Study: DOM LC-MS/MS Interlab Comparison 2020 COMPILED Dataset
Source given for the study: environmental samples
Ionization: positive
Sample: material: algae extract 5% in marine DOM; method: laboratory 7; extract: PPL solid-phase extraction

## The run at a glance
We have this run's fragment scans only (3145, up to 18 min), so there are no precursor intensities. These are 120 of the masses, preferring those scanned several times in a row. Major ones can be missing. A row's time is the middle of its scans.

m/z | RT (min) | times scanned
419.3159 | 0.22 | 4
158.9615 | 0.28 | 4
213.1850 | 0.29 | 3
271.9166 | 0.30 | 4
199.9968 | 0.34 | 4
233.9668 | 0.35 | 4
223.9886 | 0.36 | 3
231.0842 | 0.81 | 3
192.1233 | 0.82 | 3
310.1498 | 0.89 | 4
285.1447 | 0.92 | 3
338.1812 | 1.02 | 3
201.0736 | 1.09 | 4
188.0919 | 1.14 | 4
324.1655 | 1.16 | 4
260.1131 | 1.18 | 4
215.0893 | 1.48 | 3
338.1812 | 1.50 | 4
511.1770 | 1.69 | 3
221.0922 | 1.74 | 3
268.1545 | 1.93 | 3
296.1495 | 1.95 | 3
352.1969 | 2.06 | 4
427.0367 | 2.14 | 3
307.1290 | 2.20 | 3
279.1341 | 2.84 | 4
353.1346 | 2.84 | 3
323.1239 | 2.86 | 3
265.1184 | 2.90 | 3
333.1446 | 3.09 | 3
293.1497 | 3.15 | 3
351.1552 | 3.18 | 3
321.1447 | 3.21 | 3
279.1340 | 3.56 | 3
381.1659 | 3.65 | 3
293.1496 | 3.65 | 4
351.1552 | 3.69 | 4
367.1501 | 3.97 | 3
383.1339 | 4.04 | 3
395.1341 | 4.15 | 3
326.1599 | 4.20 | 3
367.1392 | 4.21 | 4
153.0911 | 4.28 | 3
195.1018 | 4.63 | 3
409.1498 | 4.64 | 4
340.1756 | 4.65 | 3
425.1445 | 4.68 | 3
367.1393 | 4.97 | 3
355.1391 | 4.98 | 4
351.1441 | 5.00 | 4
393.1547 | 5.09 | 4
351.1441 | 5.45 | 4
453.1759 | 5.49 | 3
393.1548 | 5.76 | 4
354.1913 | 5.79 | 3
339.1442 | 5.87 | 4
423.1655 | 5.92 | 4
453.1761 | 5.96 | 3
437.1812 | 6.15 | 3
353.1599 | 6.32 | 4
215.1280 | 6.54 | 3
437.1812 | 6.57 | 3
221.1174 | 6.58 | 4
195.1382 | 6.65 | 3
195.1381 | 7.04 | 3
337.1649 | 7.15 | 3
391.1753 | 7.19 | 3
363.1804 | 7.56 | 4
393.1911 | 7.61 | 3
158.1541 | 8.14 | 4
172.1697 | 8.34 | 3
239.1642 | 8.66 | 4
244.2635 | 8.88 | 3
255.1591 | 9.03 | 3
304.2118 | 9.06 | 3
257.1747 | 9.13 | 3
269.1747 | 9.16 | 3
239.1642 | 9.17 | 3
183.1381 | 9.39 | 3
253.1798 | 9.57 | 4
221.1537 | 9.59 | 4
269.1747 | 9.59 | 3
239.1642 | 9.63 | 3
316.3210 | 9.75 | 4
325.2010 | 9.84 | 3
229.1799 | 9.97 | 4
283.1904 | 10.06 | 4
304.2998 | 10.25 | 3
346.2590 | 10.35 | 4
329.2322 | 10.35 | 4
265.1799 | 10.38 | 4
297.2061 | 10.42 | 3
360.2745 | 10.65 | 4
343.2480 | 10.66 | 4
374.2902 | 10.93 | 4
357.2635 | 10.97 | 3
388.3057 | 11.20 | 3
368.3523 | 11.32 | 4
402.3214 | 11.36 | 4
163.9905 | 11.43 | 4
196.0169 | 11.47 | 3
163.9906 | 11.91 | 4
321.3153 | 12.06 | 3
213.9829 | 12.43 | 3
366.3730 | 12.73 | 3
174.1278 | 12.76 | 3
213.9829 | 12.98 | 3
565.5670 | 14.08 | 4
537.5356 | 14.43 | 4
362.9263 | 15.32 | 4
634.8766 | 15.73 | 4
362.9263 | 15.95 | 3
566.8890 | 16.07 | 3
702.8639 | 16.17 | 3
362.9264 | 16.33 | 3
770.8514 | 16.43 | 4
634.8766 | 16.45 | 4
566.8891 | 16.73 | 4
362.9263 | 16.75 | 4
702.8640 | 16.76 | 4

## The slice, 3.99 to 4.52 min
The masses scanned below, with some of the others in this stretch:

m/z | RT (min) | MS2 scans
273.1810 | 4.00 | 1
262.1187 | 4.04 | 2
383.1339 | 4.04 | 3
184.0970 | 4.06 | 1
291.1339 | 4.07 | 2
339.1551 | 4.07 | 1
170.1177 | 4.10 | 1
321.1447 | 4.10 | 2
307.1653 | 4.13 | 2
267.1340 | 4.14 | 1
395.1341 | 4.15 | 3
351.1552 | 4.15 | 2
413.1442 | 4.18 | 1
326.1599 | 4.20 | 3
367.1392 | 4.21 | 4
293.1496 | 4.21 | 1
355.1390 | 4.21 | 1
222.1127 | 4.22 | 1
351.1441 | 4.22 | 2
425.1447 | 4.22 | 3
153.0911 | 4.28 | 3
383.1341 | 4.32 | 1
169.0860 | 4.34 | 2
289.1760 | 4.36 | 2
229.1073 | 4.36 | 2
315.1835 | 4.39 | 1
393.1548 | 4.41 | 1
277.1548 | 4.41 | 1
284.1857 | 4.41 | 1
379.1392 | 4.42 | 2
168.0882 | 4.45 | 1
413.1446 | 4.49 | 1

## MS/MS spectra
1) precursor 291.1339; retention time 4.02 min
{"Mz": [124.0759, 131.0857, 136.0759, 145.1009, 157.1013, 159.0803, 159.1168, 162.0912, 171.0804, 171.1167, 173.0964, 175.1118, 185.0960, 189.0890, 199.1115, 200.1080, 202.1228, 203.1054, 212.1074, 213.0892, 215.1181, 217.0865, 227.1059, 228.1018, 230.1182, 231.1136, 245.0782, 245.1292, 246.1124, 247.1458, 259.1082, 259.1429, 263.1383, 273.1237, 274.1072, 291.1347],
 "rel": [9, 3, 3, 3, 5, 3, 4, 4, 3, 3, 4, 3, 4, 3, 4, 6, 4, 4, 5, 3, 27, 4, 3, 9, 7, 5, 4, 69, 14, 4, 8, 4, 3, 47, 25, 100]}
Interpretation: Composition C15H19N2O4+; not identified further. Estimated probability 0.99.

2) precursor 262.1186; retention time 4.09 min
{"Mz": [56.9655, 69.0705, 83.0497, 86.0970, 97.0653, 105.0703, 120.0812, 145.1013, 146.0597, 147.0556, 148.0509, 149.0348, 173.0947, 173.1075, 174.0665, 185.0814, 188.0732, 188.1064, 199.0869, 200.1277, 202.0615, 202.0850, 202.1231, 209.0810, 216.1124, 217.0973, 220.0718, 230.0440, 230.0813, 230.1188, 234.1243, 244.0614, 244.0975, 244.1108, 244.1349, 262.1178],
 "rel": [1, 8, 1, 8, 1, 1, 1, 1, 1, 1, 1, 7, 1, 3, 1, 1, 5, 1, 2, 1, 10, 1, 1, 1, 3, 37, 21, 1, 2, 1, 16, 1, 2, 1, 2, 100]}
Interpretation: Putatively Imazapyr (C13H15N3O3, [M+H]+): CC(C)C1(C)N=C(c2ncccc2C(=O)O)NC1=O

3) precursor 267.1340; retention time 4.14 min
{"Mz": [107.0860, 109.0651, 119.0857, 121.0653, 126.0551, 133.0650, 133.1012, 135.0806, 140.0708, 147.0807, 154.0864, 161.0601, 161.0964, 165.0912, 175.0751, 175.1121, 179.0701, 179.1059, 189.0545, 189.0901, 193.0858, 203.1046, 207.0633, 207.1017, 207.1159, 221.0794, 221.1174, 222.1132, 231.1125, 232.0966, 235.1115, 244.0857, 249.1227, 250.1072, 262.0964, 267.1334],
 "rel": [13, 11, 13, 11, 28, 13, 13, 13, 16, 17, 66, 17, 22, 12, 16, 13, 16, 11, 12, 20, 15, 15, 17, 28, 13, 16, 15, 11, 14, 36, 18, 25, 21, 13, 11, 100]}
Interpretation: Mass differences fit NH3 to 250.1072, H2O + NH3 to 232.0966, 2 H2O to 231.1125, CH3NO to 222.1132. Likely formula C13H18N2O4 ([M+H]+, ion C13H19N2O4+). A better scan would help confirm this. Estimated probability 0.92.

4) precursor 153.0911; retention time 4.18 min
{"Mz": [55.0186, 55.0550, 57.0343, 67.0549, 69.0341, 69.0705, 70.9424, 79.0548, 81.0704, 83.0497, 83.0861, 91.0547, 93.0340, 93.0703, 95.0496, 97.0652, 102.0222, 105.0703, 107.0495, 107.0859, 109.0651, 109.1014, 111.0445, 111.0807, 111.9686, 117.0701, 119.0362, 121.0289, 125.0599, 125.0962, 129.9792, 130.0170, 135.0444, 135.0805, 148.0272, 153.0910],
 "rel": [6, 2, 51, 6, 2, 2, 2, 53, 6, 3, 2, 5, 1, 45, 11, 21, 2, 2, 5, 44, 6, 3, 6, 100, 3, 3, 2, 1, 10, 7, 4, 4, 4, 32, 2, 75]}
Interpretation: Composition C9H13O2+; not identified further. Possibly formed in the source. Estimated probability 1.00.

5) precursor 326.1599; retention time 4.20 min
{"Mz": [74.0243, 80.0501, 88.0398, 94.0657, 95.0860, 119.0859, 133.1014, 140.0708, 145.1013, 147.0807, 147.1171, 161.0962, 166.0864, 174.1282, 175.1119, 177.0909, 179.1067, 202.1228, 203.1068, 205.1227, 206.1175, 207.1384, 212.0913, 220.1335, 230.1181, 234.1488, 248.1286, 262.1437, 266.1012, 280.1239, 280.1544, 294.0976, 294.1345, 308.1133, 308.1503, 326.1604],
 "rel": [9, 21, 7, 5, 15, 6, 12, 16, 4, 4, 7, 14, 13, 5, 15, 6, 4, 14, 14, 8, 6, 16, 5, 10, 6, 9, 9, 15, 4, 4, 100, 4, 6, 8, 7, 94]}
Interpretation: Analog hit: 3-Pyrrolidineacetic acid, 2-carboxy-4-[(1Z,3E,5R)-5-carboxy-1-methyl-1,3-hexadien-1-yl]-, (2S,3S,4S)- | CC(=CC=CC(C)C(=O)O)C1CNC(C(=O)O)C1CC(=O)O | [M+H]+ | delta +14.0157 | +CH2. Formula C16H23NO6, [M+H]+. Most simply one more CH2 (methylated form or homolog), position undetermined. Treat the relationship as a lead only.

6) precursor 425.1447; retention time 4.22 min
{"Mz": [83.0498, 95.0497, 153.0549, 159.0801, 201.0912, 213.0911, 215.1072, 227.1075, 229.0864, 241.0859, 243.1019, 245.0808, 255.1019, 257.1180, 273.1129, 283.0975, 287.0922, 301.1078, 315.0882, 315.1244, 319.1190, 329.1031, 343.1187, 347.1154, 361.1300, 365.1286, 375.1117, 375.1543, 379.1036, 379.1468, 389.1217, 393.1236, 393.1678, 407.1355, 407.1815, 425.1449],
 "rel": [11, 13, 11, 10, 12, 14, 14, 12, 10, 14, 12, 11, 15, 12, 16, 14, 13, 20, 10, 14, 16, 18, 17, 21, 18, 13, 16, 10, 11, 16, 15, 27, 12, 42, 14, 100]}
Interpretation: Likely formula C20H24O10 ([M+H]+, ion C20H25O10+). Estimated probability 0.91.

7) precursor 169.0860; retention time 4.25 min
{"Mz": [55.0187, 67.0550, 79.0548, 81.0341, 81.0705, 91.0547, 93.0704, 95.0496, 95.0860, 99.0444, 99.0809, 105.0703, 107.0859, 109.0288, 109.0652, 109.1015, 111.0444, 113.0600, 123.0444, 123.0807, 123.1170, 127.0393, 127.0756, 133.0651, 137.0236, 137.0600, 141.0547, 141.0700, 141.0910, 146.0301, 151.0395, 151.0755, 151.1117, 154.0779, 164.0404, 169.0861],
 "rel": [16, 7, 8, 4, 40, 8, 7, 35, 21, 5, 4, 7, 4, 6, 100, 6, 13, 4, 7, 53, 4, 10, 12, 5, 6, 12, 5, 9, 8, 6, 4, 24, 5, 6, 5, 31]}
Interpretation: Composition C9H13O3+; not identified further. Estimated probability 1.00.

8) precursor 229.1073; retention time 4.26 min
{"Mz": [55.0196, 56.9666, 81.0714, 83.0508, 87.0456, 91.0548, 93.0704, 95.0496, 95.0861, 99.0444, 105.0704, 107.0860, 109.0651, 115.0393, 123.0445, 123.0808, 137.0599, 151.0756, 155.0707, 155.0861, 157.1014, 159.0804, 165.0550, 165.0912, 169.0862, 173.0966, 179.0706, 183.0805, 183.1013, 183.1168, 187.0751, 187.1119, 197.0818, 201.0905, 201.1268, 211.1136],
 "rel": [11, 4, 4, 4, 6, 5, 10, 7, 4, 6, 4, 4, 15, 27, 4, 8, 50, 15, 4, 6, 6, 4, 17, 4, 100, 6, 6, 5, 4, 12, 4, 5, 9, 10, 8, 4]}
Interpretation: Likely formula C11H16O5 ([M+H]+, ion C11H17O5+). Estimated probability 0.89.

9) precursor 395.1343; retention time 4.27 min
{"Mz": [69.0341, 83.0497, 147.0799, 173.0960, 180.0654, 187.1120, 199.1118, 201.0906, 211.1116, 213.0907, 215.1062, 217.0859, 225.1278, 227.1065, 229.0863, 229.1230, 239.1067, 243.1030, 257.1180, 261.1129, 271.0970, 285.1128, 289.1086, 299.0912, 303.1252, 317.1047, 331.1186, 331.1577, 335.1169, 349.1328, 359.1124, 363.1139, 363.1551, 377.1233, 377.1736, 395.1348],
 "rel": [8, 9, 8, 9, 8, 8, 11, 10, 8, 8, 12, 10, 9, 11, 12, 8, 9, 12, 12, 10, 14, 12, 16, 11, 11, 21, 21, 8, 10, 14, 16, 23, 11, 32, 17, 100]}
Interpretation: Likely formula C19H22O9 ([M+H]+, ion C19H23O9+). Estimated probability 0.90.

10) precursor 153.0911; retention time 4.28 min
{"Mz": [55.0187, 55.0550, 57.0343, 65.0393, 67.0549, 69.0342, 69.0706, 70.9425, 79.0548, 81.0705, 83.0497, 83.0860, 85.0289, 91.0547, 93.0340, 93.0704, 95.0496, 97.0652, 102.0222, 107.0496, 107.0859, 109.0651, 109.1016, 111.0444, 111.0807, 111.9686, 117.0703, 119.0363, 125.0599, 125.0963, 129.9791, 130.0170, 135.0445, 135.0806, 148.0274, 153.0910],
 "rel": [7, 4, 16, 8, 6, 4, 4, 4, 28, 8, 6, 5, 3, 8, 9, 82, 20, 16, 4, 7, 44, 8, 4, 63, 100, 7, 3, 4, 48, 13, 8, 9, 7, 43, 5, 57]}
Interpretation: Composition C9H13O2+; not identified further. Estimated probability 1.00.

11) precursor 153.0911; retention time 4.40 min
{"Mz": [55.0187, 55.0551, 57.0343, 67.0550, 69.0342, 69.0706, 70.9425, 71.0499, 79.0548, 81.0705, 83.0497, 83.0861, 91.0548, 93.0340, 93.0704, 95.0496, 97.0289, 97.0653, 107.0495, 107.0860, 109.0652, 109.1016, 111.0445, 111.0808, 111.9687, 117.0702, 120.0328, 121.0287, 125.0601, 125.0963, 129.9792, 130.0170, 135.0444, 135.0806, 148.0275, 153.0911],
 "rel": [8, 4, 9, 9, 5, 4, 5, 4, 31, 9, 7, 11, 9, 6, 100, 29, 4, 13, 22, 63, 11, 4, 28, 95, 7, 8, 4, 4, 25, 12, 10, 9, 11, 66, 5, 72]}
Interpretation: Composition C9H13O2+; not identified further. Estimated probability 1.00.

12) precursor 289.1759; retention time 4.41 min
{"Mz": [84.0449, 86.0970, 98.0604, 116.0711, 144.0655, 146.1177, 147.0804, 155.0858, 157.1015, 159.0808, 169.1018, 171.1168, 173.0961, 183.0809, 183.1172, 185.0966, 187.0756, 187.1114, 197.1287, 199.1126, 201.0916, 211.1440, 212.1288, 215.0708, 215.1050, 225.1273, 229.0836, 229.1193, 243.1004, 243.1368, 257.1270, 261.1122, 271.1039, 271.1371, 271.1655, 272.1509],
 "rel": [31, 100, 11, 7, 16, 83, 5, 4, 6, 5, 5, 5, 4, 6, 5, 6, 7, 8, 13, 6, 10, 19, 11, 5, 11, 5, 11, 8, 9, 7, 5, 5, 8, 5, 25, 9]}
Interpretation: Likely formula C13H24N2O5 ([M+H]+, ion C13H25N2O5+). Estimated probability 0.92.

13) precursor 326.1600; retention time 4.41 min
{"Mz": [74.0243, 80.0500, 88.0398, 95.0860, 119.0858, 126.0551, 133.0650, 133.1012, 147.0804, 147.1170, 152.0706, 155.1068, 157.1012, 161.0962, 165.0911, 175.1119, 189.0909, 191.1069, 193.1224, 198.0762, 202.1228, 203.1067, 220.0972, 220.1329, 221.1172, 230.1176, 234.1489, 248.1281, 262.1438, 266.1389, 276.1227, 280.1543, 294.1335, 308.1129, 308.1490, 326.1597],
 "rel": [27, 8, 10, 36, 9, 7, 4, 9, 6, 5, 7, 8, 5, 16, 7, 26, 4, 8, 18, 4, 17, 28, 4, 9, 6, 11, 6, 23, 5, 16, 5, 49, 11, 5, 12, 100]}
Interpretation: Likely formula C16H23NO6 ([M+H]+, ion C16H24NO6+). Estimated probability 0.96. Likely class: Carboxylic acids and derivatives.
Structure candidates for C16H23NO6 [M+H]+, most likely first: COC(=O)C(C)C=CC=C(C)C1CNC(C(=O)O)C1CC(=O)O (in silico), p=0.08 | CC(=CC=CC(C)(C)C(=O)O)C1CNC(C(=O)O)C1CC(=O)O, p=0.04 | COC(=O)C1NCC(C(C)=CC=CC(C)C(=O)O)C1CC(=O)O (in silico), p=0.03 | COC(=O)CC1C(C(C)=CC=CC(C)C(=O)O)CNC1C(=O)O (in silico), p=0.03 | not listed, p=0.82

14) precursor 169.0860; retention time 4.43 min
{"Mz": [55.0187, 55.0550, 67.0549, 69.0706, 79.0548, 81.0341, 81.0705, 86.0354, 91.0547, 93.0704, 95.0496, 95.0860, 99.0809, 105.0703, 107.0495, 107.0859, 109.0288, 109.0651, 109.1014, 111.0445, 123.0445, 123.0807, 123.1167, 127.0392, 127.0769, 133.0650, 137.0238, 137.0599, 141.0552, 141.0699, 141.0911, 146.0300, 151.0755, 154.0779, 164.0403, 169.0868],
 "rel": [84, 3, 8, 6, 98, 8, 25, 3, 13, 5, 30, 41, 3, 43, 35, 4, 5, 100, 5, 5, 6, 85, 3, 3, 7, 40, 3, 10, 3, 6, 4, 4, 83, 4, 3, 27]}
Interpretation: Composition C9H13O3+; not identified further. Estimated probability 1.00.

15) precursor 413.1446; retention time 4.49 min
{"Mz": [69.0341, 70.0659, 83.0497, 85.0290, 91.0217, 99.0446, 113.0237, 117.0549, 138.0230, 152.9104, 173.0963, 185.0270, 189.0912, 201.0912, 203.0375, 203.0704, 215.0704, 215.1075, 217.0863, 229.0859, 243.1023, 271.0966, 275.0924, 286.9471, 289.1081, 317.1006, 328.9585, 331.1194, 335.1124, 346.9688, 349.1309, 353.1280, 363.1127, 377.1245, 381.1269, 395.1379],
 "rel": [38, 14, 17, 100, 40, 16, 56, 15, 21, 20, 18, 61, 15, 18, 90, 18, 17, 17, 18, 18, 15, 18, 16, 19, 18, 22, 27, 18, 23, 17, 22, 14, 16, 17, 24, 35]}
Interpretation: Mass differences fit 2 H2O to 377.1245. By mass alone: 173.0963 C12H13O+, 113.0237 C5H5O3+, 85.0290 C4H5O2+, 83.0497 C5H7O+, 69.0341 C4H5O+. No formula scored well. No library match.

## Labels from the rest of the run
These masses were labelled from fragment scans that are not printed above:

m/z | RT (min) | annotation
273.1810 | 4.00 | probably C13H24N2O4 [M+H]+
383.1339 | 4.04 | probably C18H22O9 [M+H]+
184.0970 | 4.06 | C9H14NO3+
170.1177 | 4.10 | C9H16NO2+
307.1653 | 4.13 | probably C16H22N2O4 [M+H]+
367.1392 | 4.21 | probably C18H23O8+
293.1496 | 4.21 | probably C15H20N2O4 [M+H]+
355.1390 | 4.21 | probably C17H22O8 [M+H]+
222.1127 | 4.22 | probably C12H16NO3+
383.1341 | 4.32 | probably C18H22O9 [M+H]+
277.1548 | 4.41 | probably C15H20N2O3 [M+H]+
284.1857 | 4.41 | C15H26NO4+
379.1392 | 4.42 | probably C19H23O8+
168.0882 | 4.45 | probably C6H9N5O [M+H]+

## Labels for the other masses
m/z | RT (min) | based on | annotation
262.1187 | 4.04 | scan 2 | putatively Imazapyr, C13H15N3O3 [M+H]+
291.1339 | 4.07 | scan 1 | C15H19N2O4+
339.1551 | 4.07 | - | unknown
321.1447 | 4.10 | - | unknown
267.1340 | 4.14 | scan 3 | probably C13H18N2O4 [M+H]+
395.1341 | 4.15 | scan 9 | probably C19H22O9 [M+H]+
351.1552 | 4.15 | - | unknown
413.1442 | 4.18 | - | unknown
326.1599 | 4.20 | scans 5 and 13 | probably C16H23NO6 [M+H]+
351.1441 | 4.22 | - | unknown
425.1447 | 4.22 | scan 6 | probably C20H24O10 [M+H]+
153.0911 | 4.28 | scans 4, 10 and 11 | C9H13O2+
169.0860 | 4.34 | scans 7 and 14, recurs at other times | C9H13O3+ (perhaps background, or a peak's tail)
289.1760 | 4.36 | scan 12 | probably C13H24N2O5 [M+H]+
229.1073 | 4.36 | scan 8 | probably C11H16O5 [M+H]+
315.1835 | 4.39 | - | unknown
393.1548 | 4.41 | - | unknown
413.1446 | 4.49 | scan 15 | unknown